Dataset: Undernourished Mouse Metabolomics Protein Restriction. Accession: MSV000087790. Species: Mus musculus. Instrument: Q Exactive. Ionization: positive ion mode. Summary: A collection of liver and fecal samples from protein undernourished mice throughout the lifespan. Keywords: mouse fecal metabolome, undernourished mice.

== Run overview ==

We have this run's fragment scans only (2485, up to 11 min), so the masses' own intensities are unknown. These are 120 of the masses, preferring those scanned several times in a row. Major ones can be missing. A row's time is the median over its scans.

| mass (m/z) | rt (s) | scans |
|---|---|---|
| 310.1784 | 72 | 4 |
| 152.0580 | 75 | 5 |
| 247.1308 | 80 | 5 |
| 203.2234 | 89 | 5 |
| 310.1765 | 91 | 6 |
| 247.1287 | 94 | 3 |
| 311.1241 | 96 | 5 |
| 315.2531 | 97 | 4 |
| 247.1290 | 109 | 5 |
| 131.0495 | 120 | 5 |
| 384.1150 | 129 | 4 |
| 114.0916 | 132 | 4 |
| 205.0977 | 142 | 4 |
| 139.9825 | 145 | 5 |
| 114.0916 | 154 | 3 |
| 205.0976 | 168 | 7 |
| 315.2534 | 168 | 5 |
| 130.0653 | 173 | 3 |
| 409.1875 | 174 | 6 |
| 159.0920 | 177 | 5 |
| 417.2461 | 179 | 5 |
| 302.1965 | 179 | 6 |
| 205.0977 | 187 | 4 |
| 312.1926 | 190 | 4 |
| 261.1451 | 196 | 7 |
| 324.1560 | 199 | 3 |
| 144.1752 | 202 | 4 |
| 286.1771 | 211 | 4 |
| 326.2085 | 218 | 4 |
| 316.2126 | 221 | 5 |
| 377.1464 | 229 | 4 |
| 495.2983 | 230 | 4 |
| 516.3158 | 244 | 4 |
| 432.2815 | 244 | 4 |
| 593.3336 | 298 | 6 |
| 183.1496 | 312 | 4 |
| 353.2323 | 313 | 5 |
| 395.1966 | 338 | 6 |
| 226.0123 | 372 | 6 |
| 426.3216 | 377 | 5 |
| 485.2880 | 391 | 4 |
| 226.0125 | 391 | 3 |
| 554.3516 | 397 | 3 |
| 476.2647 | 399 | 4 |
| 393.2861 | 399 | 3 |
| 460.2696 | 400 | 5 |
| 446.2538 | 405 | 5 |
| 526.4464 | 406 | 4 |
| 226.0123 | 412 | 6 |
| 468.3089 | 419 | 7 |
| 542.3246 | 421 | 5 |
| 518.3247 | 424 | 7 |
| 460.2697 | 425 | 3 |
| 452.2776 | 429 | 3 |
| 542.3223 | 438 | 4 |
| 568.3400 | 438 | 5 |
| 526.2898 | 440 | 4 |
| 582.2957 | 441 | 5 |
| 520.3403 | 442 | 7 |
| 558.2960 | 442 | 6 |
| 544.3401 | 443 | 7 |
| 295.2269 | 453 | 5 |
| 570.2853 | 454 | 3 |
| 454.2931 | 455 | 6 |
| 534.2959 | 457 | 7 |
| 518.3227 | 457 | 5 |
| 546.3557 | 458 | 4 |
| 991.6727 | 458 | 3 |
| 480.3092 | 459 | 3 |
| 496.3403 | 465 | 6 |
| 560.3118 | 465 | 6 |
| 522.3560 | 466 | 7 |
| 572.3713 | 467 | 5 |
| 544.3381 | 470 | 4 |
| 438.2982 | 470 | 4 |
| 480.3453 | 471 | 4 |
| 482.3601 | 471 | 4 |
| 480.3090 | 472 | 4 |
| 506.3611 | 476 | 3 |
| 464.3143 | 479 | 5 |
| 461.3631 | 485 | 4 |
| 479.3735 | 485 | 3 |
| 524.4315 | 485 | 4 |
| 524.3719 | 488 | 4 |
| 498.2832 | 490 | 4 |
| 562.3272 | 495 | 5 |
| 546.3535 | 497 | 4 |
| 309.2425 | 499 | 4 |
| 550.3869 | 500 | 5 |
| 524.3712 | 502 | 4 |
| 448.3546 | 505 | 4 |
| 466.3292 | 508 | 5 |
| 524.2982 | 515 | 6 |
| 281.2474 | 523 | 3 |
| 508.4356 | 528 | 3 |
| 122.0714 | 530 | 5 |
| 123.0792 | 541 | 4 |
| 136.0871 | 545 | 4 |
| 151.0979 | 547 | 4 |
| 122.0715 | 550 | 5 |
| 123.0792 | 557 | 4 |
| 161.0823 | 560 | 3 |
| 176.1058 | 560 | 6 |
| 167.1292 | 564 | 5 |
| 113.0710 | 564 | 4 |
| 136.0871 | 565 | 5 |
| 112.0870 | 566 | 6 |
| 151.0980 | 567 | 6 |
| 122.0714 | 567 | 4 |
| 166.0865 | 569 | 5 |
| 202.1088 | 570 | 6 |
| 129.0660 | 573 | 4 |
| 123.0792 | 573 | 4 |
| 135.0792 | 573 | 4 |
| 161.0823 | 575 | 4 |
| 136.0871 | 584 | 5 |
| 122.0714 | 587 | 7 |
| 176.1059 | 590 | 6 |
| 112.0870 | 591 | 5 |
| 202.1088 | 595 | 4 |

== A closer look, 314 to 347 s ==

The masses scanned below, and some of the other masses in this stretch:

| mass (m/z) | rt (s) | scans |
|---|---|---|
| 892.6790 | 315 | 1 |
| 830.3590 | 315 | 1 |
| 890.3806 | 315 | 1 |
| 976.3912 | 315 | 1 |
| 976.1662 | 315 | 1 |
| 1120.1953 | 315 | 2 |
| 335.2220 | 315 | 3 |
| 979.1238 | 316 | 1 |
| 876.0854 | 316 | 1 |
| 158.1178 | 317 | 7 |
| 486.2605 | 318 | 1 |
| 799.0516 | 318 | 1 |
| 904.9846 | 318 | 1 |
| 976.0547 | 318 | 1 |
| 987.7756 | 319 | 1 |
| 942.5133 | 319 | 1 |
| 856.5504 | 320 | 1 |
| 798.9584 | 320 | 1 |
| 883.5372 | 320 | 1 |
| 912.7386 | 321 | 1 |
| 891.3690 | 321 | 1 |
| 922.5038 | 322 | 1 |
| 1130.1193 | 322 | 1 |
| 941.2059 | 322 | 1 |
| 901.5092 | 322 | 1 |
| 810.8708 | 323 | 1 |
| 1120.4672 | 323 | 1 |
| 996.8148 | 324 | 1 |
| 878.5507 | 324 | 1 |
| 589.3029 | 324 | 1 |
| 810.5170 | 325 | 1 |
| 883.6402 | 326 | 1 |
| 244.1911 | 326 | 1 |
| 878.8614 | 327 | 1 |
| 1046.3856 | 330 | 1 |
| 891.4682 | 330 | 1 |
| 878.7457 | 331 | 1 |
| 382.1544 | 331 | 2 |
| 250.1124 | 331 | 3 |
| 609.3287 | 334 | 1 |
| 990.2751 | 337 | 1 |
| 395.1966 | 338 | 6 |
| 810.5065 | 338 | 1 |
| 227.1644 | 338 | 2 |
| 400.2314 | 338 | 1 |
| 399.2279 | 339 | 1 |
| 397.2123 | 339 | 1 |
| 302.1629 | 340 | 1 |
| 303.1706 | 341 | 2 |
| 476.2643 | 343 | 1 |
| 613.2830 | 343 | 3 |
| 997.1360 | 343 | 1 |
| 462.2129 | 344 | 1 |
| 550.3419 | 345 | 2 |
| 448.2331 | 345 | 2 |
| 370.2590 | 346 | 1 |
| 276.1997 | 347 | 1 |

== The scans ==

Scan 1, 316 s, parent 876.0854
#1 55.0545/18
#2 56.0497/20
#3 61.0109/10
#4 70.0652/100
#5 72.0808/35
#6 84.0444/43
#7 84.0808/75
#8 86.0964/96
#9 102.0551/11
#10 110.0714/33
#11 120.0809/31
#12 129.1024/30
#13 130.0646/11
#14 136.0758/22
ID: Small ions: 136.0758 C8H10NO+, 130.0646 C9H8N+, 129.1024 C6H13N2O+, 120.0809 C8H10N+, 110.0714 C5H8N3+, 102.0551 C4H8NO2+, 86.0964 C5H12N+, 84.0808 C5H10N+, 84.0444 C4H6NO+, 72.0808 C4H10N+, 70.0652 C4H8N+, 56.0497 C3H6N+, 55.0545 C4H7+. Possible markers: 136.0758 (tyrosine immonium), 120.0809 (phenylalanine immonium), 110.0714 (histidine immonium). No confident formula. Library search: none.

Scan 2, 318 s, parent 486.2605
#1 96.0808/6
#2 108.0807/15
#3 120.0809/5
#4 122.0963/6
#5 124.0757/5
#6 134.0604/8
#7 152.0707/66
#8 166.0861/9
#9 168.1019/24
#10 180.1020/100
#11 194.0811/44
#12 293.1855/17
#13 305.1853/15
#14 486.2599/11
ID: Ion C26H36N3O6+, likely [M+H]+ of C26H35N3O6; structure open. Estimated probability 0.79.
Annotated peaks: 96.0808: C6H10N+; 108.0807: C7H10N+; 120.0809: C8H10N+; 122.0963: C8H12N+; 124.0757: C7H10NO+; 134.0604: C8H8NO+; 152.0707: C8H10NO2+; 166.0861: C9H12NO2+; 168.1019: C9H14NO2+; 180.1020: C10H14NO2+; 194.0811: C10H12NO3+; 293.1855: C16H25N2O3+; 305.1853: C17H25N2O3+; 486.2599: C26H36N3O6+ (precursor)
Structure candidates for C26H35N3O6 [M+H]+, most likely first: 0.12 CCC1C(=O)NC(Cc2[nH]c(Cc3[nH]c(C=O)c(C)c3CCC(=O)O)c(CCC(=O)O)c2C)C1C (in silico); 0.88 not listed

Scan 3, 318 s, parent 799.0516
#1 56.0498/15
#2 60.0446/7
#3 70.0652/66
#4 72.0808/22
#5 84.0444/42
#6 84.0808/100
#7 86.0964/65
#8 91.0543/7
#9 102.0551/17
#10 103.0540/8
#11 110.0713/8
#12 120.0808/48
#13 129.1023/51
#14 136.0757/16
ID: Small ions: 136.0757 C8H10NO+, 129.1023 C6H13N2O+, 120.0808 C8H10N+, 110.0713 C5H8N3+, 103.0540 C8H7+, 102.0551 C4H8NO2+, 91.0543 C7H7+, 86.0964 C5H12N+, 84.0808 C5H10N+, 84.0444 C4H6NO+, 72.0808 C4H10N+, 70.0652 C4H8N+, 60.0446 C2H6NO+, 56.0498 C3H6N+. Possible markers: 136.0757 (tyrosine immonium), 120.0808 (phenylalanine immonium), 86.0964 (leucine or isoleucine immonium). No confident formula. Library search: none.

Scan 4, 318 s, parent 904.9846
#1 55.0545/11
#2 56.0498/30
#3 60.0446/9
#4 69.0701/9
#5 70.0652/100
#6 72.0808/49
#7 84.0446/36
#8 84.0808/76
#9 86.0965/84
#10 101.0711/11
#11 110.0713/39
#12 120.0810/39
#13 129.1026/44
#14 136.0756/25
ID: Small ions: 129.1026 C6H13N2O+, 120.0810 C8H10N+, 110.0713 C5H8N3+, 101.0711 C4H9N2O+, 86.0965 C5H12N+, 84.0808 C5H10N+, 84.0446 C4H6NO+, 72.0808 C4H10N+, 70.0652 C4H8N+, 69.0701 C5H9+, 60.0446 C2H6NO+, 56.0498 C3H6N+, 55.0545 C4H7+. Possible markers: 120.0810 (phenylalanine immonium), 110.0713 (histidine immonium), 86.0965 (leucine or isoleucine immonium). No confident formula. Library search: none.

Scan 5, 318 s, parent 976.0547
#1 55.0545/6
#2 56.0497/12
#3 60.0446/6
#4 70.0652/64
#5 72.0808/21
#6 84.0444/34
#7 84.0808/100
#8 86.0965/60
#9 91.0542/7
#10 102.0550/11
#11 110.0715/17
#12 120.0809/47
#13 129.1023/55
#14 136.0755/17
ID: Small ions: 129.1023 C6H13N2O+, 120.0809 C8H10N+, 102.0550 C4H8NO2+, 91.0542 C7H7+, 86.0965 C5H12N+, 84.0808 C5H10N+, 84.0444 C4H6NO+, 72.0808 C4H10N+, 70.0652 C4H8N+, 60.0446 C2H6NO+, 56.0497 C3H6N+, 55.0545 C4H7+. Possible markers: 120.0809 (phenylalanine immonium), 86.0965 (leucine or isoleucine immonium), 84.0808 (lysine or pipecolate immonium). No confident formula. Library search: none.

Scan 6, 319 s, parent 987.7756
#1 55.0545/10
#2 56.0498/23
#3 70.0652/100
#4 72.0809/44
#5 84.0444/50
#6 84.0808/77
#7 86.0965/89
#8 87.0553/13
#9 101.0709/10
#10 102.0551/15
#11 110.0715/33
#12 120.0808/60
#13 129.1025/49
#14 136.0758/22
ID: Small ions: 136.0758 C8H10NO+, 129.1025 C6H13N2O+, 120.0808 C8H10N+, 102.0551 C4H8NO2+, 101.0709 C4H9N2O+, 87.0553 C3H7N2O+, 86.0965 C5H12N+, 84.0808 C5H10N+, 84.0444 C4H6NO+, 72.0809 C4H10N+, 70.0652 C4H8N+, 56.0498 C3H6N+, 55.0545 C4H7+. Possible markers: 136.0758 (tyrosine immonium), 120.0808 (phenylalanine immonium), 86.0965 (leucine or isoleucine immonium). No confident formula. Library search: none.

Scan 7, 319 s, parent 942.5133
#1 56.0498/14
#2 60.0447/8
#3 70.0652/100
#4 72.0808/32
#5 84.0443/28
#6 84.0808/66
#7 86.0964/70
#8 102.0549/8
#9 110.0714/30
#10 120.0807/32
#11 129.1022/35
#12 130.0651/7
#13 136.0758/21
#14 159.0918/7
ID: Small ions: 159.0918 C10H11N2+, 136.0758 C8H10NO+, 130.0651 C9H8N+, 120.0807 C8H10N+, 110.0714 C5H8N3+, 102.0549 C4H8NO2+, 86.0964 C5H12N+, 84.0808 C5H10N+, 84.0443 C4H6NO+, 72.0808 C4H10N+, 70.0652 C4H8N+, 60.0447 C2H6NO+, 56.0498 C3H6N+. Possible markers: 136.0758 (tyrosine immonium), 120.0807 (phenylalanine immonium), 110.0714 (histidine immonium). No confident formula. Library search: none.

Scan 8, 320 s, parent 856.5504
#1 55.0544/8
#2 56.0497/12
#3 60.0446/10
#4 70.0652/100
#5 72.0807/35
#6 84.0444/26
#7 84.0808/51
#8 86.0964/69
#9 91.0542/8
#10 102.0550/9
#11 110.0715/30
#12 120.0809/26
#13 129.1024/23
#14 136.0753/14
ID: Small ions: 129.1024 C6H13N2O+, 120.0809 C8H10N+, 102.0550 C4H8NO2+, 91.0542 C7H7+, 86.0964 C5H12N+, 84.0808 C5H10N+, 84.0444 C4H6NO+, 72.0807 C4H10N+, 70.0652 C4H8N+, 60.0446 C2H6NO+, 56.0497 C3H6N+, 55.0544 C4H7+. Possible markers: 120.0809 (phenylalanine immonium), 86.0964 (leucine or isoleucine immonium), 84.0808 (lysine or pipecolate immonium). No confident formula. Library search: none.

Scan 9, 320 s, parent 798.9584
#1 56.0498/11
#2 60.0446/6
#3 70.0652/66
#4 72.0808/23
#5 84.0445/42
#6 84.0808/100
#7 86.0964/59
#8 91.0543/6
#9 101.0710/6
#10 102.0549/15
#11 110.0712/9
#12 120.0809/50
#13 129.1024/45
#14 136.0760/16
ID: Small ions: 136.0760 C8H10NO+, 129.1024 C6H13N2O+, 120.0809 C8H10N+, 110.0712 C5H8N3+, 102.0549 C4H8NO2+, 101.0710 C4H9N2O+, 91.0543 C7H7+, 86.0964 C5H12N+, 84.0808 C5H10N+, 84.0445 C4H6NO+, 72.0808 C4H10N+, 70.0652 C4H8N+, 60.0446 C2H6NO+, 56.0498 C3H6N+. Possible markers: 136.0760 (tyrosine immonium), 120.0809 (phenylalanine immonium), 86.0964 (leucine or isoleucine immonium). No confident formula. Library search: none.

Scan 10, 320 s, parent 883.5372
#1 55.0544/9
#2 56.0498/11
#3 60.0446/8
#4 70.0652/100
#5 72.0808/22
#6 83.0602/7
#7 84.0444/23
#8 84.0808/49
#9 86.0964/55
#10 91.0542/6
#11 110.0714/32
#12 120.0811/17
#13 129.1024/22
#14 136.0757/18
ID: Small ions: 136.0757 C8H10NO+, 129.1024 C6H13N2O+, 120.0811 C8H10N+, 110.0714 C5H8N3+, 91.0542 C7H7+, 86.0964 C5H12N+, 84.0808 C5H10N+, 84.0444 C4H6NO+, 83.0602 C4H7N2+, 72.0808 C4H10N+, 70.0652 C4H8N+, 60.0446 C2H6NO+, 56.0498 C3H6N+, 55.0544 C4H7+. Possible markers: 136.0757 (tyrosine immonium), 120.0811 (phenylalanine immonium), 110.0714 (histidine immonium). No confident formula. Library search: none.

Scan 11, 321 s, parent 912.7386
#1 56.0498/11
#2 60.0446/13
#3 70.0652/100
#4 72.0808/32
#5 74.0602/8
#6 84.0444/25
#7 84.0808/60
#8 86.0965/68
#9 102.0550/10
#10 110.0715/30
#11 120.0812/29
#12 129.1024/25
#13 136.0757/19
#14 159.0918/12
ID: Small ions: 159.0918 C10H11N2+, 136.0757 C8H10NO+, 129.1024 C6H13N2O+, 120.0812 C8H10N+, 102.0550 C4H8NO2+, 86.0965 C5H12N+, 84.0808 C5H10N+, 84.0444 C4H6NO+, 74.0602 C3H8NO+, 72.0808 C4H10N+, 70.0652 C4H8N+, 60.0446 C2H6NO+, 56.0498 C3H6N+. Possible markers: 136.0757 (tyrosine immonium), 120.0812 (phenylalanine immonium), 86.0965 (leucine or isoleucine immonium). No confident formula. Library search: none.

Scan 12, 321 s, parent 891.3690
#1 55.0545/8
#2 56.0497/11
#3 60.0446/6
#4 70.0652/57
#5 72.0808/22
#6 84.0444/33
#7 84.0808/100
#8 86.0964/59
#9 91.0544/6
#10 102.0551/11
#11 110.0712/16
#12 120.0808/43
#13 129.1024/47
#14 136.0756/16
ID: Small ions: 129.1024 C6H13N2O+, 120.0808 C8H10N+, 110.0712 C5H8N3+, 102.0551 C4H8NO2+, 91.0544 C7H7+, 86.0964 C5H12N+, 84.0808 C5H10N+, 84.0444 C4H6NO+, 72.0808 C4H10N+, 70.0652 C4H8N+, 60.0446 C2H6NO+, 56.0497 C3H6N+, 55.0545 C4H7+. Possible markers: 120.0808 (phenylalanine immonium), 110.0712 (histidine immonium), 86.0964 (leucine or isoleucine immonium). No confident formula. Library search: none.

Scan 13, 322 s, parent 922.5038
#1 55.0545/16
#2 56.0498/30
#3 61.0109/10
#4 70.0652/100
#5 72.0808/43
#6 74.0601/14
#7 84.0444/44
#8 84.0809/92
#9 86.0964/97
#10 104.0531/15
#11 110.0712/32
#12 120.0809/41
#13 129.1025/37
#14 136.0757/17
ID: Small ions: 136.0757 C8H10NO+, 129.1025 C6H13N2O+, 120.0809 C8H10N+, 110.0712 C5H8N3+, 86.0964 C5H12N+, 84.0809 C5H10N+, 84.0444 C4H6NO+, 74.0601 C3H8NO+, 72.0808 C4H10N+, 70.0652 C4H8N+, 56.0498 C3H6N+, 55.0545 C4H7+. Possible markers: 136.0757 (tyrosine immonium), 120.0809 (phenylalanine immonium), 110.0712 (histidine immonium). No confident formula. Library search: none.

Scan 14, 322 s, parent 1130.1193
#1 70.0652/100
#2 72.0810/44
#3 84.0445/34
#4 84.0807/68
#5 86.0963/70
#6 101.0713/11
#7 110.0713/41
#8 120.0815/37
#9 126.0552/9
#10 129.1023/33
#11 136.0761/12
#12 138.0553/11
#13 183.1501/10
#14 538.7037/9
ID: Small ions: 138.0553 C7H8NO2+, 136.0761 C8H10NO+, 129.1023 C6H13N2O+, 126.0552 C6H8NO2+, 120.0815 C8H10N+, 110.0713 C5H8N3+, 101.0713 C4H9N2O+, 86.0963 C5H12N+, 84.0807 C5H10N+, 84.0445 C4H6NO+, 72.0810 C4H10N+, 70.0652 C4H8N+. Possible markers: 120.0815 (phenylalanine immonium), 110.0713 (histidine immonium), 86.0963 (leucine or isoleucine immonium). No confident formula. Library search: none.

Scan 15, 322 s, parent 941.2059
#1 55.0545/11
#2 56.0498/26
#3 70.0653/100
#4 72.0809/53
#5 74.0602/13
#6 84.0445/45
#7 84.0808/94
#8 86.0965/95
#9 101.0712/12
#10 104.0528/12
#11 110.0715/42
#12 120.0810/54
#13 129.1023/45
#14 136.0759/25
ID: Small ions: 136.0759 C8H10NO+, 129.1023 C6H13N2O+, 120.0810 C8H10N+, 101.0712 C4H9N2O+, 86.0965 C5H12N+, 84.0808 C5H10N+, 84.0445 C4H6NO+, 74.0602 C3H8NO+, 72.0809 C4H10N+, 70.0653 C4H8N+, 56.0498 C3H6N+, 55.0545 C4H7+. Possible markers: 136.0759 (tyrosine immonium), 120.0810 (phenylalanine immonium), 86.0965 (leucine or isoleucine immonium). No confident formula. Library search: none.

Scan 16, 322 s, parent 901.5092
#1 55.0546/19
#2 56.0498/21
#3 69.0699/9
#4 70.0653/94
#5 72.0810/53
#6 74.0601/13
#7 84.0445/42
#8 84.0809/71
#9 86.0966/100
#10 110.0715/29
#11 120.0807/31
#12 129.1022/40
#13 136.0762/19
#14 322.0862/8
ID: Small ions: 136.0762 C8H10NO+, 129.1022 C6H13N2O+, 120.0807 C8H10N+, 86.0966 C5H12N+, 84.0809 C5H10N+, 84.0445 C4H6NO+, 74.0601 C3H8NO+, 72.0810 C4H10N+, 70.0653 C4H8N+, 69.0699 C5H9+, 56.0498 C3H6N+, 55.0546 C4H7+. Possible markers: 136.0762 (tyrosine immonium), 120.0807 (phenylalanine immonium), 86.0966 (leucine or isoleucine immonium). No confident formula. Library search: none.

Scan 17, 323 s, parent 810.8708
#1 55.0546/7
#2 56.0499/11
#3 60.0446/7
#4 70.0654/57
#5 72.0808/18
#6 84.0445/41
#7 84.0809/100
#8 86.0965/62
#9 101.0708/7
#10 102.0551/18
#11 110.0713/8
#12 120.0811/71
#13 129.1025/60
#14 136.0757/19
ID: Small ions: 136.0757 C8H10NO+, 129.1025 C6H13N2O+, 120.0811 C8H10N+, 110.0713 C5H8N3+, 102.0551 C4H8NO2+, 101.0708 C4H9N2O+, 86.0965 C5H12N+, 84.0809 C5H10N+, 84.0445 C4H6NO+, 72.0808 C4H10N+, 70.0654 C4H8N+, 60.0446 C2H6NO+, 56.0499 C3H6N+, 55.0546 C4H7+. Possible markers: 136.0757 (tyrosine immonium), 120.0811 (phenylalanine immonium), 86.0965 (leucine or isoleucine immonium). No confident formula. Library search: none.

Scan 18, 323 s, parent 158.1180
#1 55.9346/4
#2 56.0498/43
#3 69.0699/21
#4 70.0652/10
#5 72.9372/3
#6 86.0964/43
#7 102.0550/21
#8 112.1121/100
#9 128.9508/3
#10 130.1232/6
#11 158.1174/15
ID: Ion C8H16NO2+, likely [M+H]+ of C8H15NO2; structure open. Estimated probability 0.86.
Annotated peaks: 56.0498: C3H6N+; 69.0699: C5H9+ (C3H7NO2 lost); 70.0652: C4H8N+ (C4H8O2 lost); 86.0964: C5H12N+ (C3H4O2 lost); 102.0550: C4H8NO2+ (C4H8 lost); 112.1121: C7H14N+ (CH2O2 lost); 130.1232: C7H16NO+ (CO lost); 158.1174: C8H16NO2+ (precursor)
Structure candidates for C8H15NO2 [M+H]+, most likely first: 0.13 2-(ethenylamino)-4-methylpentanoic acid, C=CNC(CC(C)C)C(=O)O; 0.04 2-methyl-4-(2-methylpropyl)-1,3-oxazolidin-5-one, CC(C)CC1NC(C)OC1=O; 0.83 not listed

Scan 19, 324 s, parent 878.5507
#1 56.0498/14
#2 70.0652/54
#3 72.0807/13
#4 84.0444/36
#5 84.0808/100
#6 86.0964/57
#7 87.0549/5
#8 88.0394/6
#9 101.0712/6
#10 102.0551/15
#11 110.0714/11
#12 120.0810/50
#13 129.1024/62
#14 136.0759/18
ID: Small ions: 136.0759 C8H10NO+, 129.1024 C6H13N2O+, 120.0810 C8H10N+, 102.0551 C4H8NO2+, 101.0712 C4H9N2O+, 88.0394 C3H6NO2+, 87.0549 C3H7N2O+, 86.0964 C5H12N+, 84.0808 C5H10N+, 84.0444 C4H6NO+, 72.0807 C4H10N+, 70.0652 C4H8N+, 56.0498 C3H6N+. Possible markers: 136.0759 (tyrosine immonium), 120.0810 (phenylalanine immonium), 86.0964 (leucine or isoleucine immonium). No confident formula. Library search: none.

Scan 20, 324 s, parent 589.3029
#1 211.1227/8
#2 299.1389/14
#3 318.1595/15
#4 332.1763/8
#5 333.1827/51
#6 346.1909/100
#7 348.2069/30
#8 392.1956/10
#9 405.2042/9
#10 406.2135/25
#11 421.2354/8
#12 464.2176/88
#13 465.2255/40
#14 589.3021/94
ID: Ion C33H41N4O6+, likely [M+H]+ of C33H40N4O6; structure open. Estimated probability 0.85. Likely class: Tetrapyrroles and derivatives.
Annotated peaks: 211.1227: C14H15N2+; 299.1389: C17H19N2O3+; 318.1595: C20H20N3O+; 332.1763: C21H22N3O+; 333.1827: C18H25N2O4+; 346.1909: C22H24N3O+; 348.2069: C22H26N3O+; 392.1956: C23H26N3O3+; 406.2135: C24H28N3O3+; 464.2176: C26H30N3O5+; 589.3021: C33H41N4O6+ (precursor)
Structure candidates for C33H40N4O6 [M+H]+, most likely first: 0.10 CC=C1C(=CC2=NC(=Cc3[nH]c(CC4NC(=O)C(CC)=C4C)c(C)c3CCC(=O)O)C(CCC(=O)O)=C2C)NC(=O)C1C (in silico); 0.90 not listed

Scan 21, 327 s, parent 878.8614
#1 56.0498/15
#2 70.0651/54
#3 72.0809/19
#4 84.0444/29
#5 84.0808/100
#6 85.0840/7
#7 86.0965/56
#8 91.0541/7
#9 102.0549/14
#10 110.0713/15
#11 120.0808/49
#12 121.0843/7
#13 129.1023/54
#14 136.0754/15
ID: Small ions: 129.1023 C6H13N2O+, 120.0808 C8H10N+, 110.0713 C5H8N3+, 102.0549 C4H8NO2+, 91.0541 C7H7+, 86.0965 C5H12N+, 84.0808 C5H10N+, 84.0444 C4H6NO+, 72.0809 C4H10N+, 70.0651 C4H8N+, 56.0498 C3H6N+. Possible markers: 120.0808 (phenylalanine immonium), 86.0965 (leucine or isoleucine immonium), 84.0808 (lysine or pipecolate immonium). No confident formula. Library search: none.

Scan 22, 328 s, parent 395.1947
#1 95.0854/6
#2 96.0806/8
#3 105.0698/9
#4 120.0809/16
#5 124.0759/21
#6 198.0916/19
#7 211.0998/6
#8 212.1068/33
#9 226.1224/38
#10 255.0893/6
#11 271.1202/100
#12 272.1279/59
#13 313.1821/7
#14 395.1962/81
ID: Best ion formula, uncertain: C23H27N2O4+. A better scan would help confirm this. Estimated probability 0.89.
Annotated peaks: 95.0854: C7H11+; 96.0806: C6H10N+; 105.0698: C8H9+; 120.0809: C8H10N+; 124.0759: C7H10NO+; 198.0916: C13H12NO+; 212.1068: C14H14NO+; 226.1224: C15H16NO+; 271.1202: C16H17NO3+•; 272.1279: C16H18NO3+; 395.1962: C23H27N2O4+ (precursor)

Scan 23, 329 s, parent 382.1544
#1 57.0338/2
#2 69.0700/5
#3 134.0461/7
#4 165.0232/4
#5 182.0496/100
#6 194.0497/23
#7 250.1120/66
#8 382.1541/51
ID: [M+H]+ of C16H23N5O4S, probably CSc1nc(NCC=C(C)C)c2ncn(C3OC(CO)C(O)C3O)c2n1. Estimated probability 0.78. Likely class: Purine nucleosides.
Annotated peaks: 69.0700: C5H9+ (piece *CC=C(C)C); 134.0461: C5H4N5+; 182.0496: C6H8N5S+; 194.0497: C7H8N5S+; 250.1120: C11H16N5S+ (piece *n1cnc2c(NCC=C(C)C)nc(SC)nc21); 382.1541: C16H24N5O4S+ (precursor)
Structure candidates for C16H23N5O4S [M+H]+, most likely first: 0.78 CSc1nc(NCC=C(C)C)c2ncn(C3OC(CO)C(O)C3O)c2n1; 0.22 not listed

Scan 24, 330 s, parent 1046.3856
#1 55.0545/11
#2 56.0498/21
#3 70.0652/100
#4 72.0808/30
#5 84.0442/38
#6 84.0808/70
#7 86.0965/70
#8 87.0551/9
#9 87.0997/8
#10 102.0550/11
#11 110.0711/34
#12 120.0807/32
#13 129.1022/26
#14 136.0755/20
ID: Small ions: 129.1022 C6H13N2O+, 120.0807 C8H10N+, 110.0711 C5H8N3+, 102.0550 C4H8NO2+, 87.0551 C3H7N2O+, 86.0965 C5H12N+, 84.0808 C5H10N+, 84.0442 C4H6NO+, 72.0808 C4H10N+, 70.0652 C4H8N+, 56.0498 C3H6N+, 55.0545 C4H7+. Possible markers: 120.0807 (phenylalanine immonium), 110.0711 (histidine immonium), 86.0965 (leucine or isoleucine immonium). No confident formula. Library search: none.

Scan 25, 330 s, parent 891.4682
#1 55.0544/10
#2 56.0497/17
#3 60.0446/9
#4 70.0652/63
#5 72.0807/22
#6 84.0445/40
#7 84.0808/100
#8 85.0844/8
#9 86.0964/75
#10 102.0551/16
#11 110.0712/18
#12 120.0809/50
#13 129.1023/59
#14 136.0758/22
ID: Small ions: 136.0758 C8H10NO+, 129.1023 C6H13N2O+, 120.0809 C8H10N+, 110.0712 C5H8N3+, 102.0551 C4H8NO2+, 86.0964 C5H12N+, 84.0808 C5H10N+, 84.0445 C4H6NO+, 72.0807 C4H10N+, 70.0652 C4H8N+, 60.0446 C2H6NO+, 56.0497 C3H6N+, 55.0544 C4H7+. Possible markers: 136.0758 (tyrosine immonium), 120.0809 (phenylalanine immonium), 110.0712 (histidine immonium). No confident formula. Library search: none.

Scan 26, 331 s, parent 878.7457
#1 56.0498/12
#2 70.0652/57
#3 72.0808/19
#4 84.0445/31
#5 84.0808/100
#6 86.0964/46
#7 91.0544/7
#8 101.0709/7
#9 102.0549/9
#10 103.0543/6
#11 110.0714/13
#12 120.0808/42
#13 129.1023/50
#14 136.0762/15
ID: Small ions: 136.0762 C8H10NO+, 129.1023 C6H13N2O+, 120.0808 C8H10N+, 103.0543 C8H7+, 102.0549 C4H8NO2+, 101.0709 C4H9N2O+, 91.0544 C7H7+, 86.0964 C5H12N+, 84.0808 C5H10N+, 84.0445 C4H6NO+, 72.0808 C4H10N+, 70.0652 C4H8N+, 56.0498 C3H6N+. Possible markers: 120.0808 (phenylalanine immonium), 86.0964 (leucine or isoleucine immonium), 84.0808 (lysine or pipecolate immonium). No confident formula. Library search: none.

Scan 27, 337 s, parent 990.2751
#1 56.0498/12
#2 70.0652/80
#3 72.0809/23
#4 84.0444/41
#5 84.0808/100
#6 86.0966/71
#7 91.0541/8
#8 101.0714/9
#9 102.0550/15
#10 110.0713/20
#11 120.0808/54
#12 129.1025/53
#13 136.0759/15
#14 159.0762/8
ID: Small ions: 159.0762 C6H11N2O3+, 136.0759 C8H10NO+, 129.1025 C6H13N2O+, 120.0808 C8H10N+, 110.0713 C5H8N3+, 102.0550 C4H8NO2+, 101.0714 C4H9N2O+, 91.0541 C7H7+, 86.0966 C5H12N+, 84.0808 C5H10N+, 84.0444 C4H6NO+, 72.0809 C4H10N+, 70.0652 C4H8N+, 56.0498 C3H6N+. Possible markers: 136.0759 (tyrosine immonium), 120.0808 (phenylalanine immonium), 110.0713 (histidine immonium). No confident formula. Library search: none.

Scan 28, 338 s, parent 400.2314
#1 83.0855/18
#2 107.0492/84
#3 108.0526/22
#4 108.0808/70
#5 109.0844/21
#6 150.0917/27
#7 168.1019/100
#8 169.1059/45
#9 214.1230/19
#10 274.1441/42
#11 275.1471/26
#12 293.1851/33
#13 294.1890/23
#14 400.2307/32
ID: Ion C23H31N2O4+, likely [M+H]+ of C23H30N2O4; structure open. The selected precursor is its M+1 isotope peak. Estimated probability 0.77.

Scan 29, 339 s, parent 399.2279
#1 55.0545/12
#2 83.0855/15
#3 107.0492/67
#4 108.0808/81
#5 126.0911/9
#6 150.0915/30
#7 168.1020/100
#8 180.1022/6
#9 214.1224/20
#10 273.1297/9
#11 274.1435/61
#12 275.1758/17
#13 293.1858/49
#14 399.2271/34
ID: Ion C23H31N2O4+, likely [M+H]+ of C23H30N2O4; structure open. Estimated probability 0.82.
Annotated peaks: 55.0545: C4H7+; 83.0855: C6H11+; 107.0492: C7H7O+; 108.0808: C7H10N+; 126.0911: C7H12NO+; 150.0915: C9H12NO+; 168.1020: C9H14NO2+; 180.1022: C10H14NO2+; 214.1224: C14H16NO+; 274.1435: C16H20NO3+; 275.1758: C16H23N2O2+; 293.1858: C16H25N2O3+; 399.2271: C23H31N2O4+ (precursor)

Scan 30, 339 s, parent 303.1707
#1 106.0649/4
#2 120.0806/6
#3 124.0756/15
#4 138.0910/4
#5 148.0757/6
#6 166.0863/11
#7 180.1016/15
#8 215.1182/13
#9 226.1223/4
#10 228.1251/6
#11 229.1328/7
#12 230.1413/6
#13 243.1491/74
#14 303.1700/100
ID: [M+H]+ of C17H22N2O3; a weak lead is CCC1=C(C)C(=O)NC1=Cc1[nH]c(C)c(CCC(=O)O)c1C or something close to it. Estimated probability 0.51.
Annotated peaks: 106.0649: C7H8N+; 120.0806: C8H10N+; 124.0756: C7H10NO+; 138.0910: C8H12NO+; 148.0757: C9H10NO+; 166.0863: C9H12NO2+; 180.1016: C10H14NO2+; 215.1182: C13H15N2O+ (C4H8O2 lost); 226.1223: C15H16NO+ (C2H7NO2 lost); 229.1328: C14H17N2O+ (C3H6O2 lost); 243.1491: C15H19N2O+ (C2H4O2 lost); 303.1700: C17H23N2O3+ (precursor)
Structure candidates for C17H22N2O3 [M+H]+, most likely first: 0.20 CCC1=C(C)C(=O)NC1=Cc1[nH]c(C)c(CCC(=O)O)c1C; 0.04 CCC1=C(CC)C(=Cc2[nH]cc(CCC(=O)O)c2C)NC1=O; 0.03 CCC1=C(C)C(=O)NC1=Cc1cc(C)c(CCCC(=O)O)[nH]1; 0.73 not listed

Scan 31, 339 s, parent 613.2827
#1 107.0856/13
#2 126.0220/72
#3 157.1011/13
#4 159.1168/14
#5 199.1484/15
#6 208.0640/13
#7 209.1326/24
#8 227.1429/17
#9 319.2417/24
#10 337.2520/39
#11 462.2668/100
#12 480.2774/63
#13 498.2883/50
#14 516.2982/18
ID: [M+NH4]+ of C26H45NO10S2; a weak lead is 3-Sulfocholyltaurine, CC(CCC(=O)NCCS(=O)(=O)O)C1CCC2C3C(O)CC4CC(OS(=O)(=O)O)CCC4(C)C3CC(O)C12C or something close to it. Estimated probability 0.52. Likely class: Steroids and steroid derivatives.
Annotated peaks: 107.0856: C8H11+; 126.0220: C2H8NO3S+; 157.1011: C12H13+; 159.1168: C12H15+; 199.1484: C15H19+; 208.0640: C7H14NO4S+; 227.1429: C16H19O+; 516.2982: C26H46NO7S+ (H3NO3S lost)
Structure candidates for C26H45NO10S2 [M+NH4]+, most likely first: 0.26 3-Sulfocholyltaurine, CC(CCC(=O)NCCS(=O)(=O)O)C1CCC2C3C(O)CC4CC(OS(=O)(=O)O)CCC4(C)C3CC(O)C12C; 0.16 CC(CCC(=O)NCCS(=O)(=O)O)C1CCC2C3C(OS(=O)(=O)O)CC4CC(O)CCC4(C)C3CC(O)C12C; 0.58 not listed

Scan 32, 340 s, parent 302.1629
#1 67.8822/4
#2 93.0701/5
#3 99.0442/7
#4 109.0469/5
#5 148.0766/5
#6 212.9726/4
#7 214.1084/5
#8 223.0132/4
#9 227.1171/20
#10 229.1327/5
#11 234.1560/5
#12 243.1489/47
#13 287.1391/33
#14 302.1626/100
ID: Likely calcium adduct ion: CaC11H26N4O3+. Estimated probability 0.51.

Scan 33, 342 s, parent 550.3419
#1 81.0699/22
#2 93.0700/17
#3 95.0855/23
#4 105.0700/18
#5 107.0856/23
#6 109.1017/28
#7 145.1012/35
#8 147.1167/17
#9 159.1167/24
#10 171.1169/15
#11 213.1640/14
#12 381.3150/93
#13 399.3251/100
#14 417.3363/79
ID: Composition C27H52NO8S+; not identified further. Estimated probability 0.99. Likely class: Steroids and steroid derivatives.
Annotated peaks: 81.0699: C6H9+; 93.0700: C7H9+; 95.0855: C7H11+; 105.0700: C8H9+; 107.0856: C8H11+; 109.1017: C8H13+; 145.1012: C11H13+; 147.1167: C11H15+; 159.1167: C12H15+; 171.1169: C13H15+; 213.1640: C16H21+

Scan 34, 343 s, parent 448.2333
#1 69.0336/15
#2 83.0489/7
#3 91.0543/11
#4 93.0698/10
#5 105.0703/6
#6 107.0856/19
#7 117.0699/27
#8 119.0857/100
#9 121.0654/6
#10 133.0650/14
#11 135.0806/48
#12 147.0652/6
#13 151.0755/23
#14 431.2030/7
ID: Ion C24H34NO7+, likely [M+NH4]+ of C24H30O7; structure open. Estimated probability 0.75.
Annotated peaks: 69.0336: C4H5O+; 83.0489: C5H7O+; 91.0543: C7H7+; 93.0698: C7H9+; 105.0703: C8H9+; 107.0856: C8H11+; 117.0699: C9H9+; 119.0857: C9H11+; 121.0654: C8H9O+; 133.0650: C9H9O+; 135.0806: C9H11O+; 147.0652: C6H11O4+; 151.0755: C9H11O2+

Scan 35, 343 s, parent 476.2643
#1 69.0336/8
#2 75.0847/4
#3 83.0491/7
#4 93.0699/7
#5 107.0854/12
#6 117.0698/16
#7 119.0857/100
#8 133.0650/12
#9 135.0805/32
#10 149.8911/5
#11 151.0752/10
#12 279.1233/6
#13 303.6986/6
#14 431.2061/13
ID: Best ion formula, uncertain: C26H38NO7+. Estimated probability 0.61.
Annotated peaks: 69.0336: C4H5O+; 83.0491: C5H7O+; 93.0699: C7H9+; 107.0854: C8H11+; 117.0698: C9H9+; 119.0857: C9H11+; 133.0650: C9H9O+; 135.0805: C9H11O+; 151.0752: C9H11O2+; 279.1233: C15H19O5+; 431.2061: C24H31O7+ (C2H7N lost)

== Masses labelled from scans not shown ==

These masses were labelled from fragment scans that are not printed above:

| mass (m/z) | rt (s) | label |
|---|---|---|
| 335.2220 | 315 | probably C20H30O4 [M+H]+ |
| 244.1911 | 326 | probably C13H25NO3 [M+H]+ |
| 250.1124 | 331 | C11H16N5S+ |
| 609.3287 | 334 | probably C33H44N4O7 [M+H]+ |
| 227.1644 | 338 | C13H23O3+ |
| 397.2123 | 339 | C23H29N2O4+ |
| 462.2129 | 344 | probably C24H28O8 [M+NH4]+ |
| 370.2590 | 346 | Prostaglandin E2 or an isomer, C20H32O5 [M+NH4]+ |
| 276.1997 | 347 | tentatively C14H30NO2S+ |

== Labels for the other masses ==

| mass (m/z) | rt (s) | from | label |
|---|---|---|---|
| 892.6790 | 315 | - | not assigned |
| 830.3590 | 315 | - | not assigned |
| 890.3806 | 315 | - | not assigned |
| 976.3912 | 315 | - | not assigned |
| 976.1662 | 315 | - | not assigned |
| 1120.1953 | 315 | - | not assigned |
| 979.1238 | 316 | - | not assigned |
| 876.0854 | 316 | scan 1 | not assigned |
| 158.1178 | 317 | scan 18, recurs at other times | probably C8H15NO2 [M+H]+ (perhaps background, or a peak's tail) |
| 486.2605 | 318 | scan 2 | probably C26H35N3O6 [M+H]+ |
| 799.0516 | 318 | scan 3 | not assigned |
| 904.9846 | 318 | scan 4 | not assigned |
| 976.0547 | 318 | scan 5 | not assigned |
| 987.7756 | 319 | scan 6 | not assigned |
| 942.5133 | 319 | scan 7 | not assigned |
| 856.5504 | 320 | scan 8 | not assigned |
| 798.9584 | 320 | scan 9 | not assigned |
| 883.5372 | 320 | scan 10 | not assigned |
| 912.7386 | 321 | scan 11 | not assigned |
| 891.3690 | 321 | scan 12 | not assigned |
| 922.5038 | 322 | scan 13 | not assigned |
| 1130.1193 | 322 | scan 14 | not assigned |
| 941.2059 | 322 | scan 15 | not assigned |
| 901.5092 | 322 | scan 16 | not assigned |
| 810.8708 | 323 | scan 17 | not assigned |
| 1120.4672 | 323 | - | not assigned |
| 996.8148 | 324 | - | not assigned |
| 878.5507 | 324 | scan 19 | not assigned |
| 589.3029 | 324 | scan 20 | probably C33H40N4O6 [M+H]+ |
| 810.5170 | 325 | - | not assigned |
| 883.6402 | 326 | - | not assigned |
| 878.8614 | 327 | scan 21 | not assigned |
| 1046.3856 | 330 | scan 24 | not assigned |
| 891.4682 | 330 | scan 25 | not assigned |
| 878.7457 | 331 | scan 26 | not assigned |
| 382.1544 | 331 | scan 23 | likely CSc1nc(NCC=C(C)C)c2ncn(C3OC(CO)C(O)C3O)c2n1, C16H23N5O4S [M+H]+ |
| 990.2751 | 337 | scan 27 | not assigned |
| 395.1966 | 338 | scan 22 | tentatively C23H27N2O4+ |
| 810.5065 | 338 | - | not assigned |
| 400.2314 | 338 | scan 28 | perhaps an isotope peak of C23H31N2O4+ |
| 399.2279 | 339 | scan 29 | probably C23H30N2O4 [M+H]+ |
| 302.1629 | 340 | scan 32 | probably a calcium adduct ion |
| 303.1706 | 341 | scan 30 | tentatively CCC1=C(C)C(=O)NC1=Cc1[nH]c(C)c(CCC(=O)O)c1C or an isomer, C17H22N2O3 [M+H]+ |
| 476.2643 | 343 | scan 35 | tentatively C26H38NO7+ |
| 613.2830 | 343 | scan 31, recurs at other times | tentatively 3-Sulfocholyltaurine or an isomer, C26H45NO10S2 [M+NH4]+ (perhaps background, or a peak's tail) |
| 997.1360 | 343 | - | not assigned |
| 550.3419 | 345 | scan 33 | C27H52NO8S+ |
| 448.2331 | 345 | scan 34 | probably C24H30O7 [M+NH4]+ |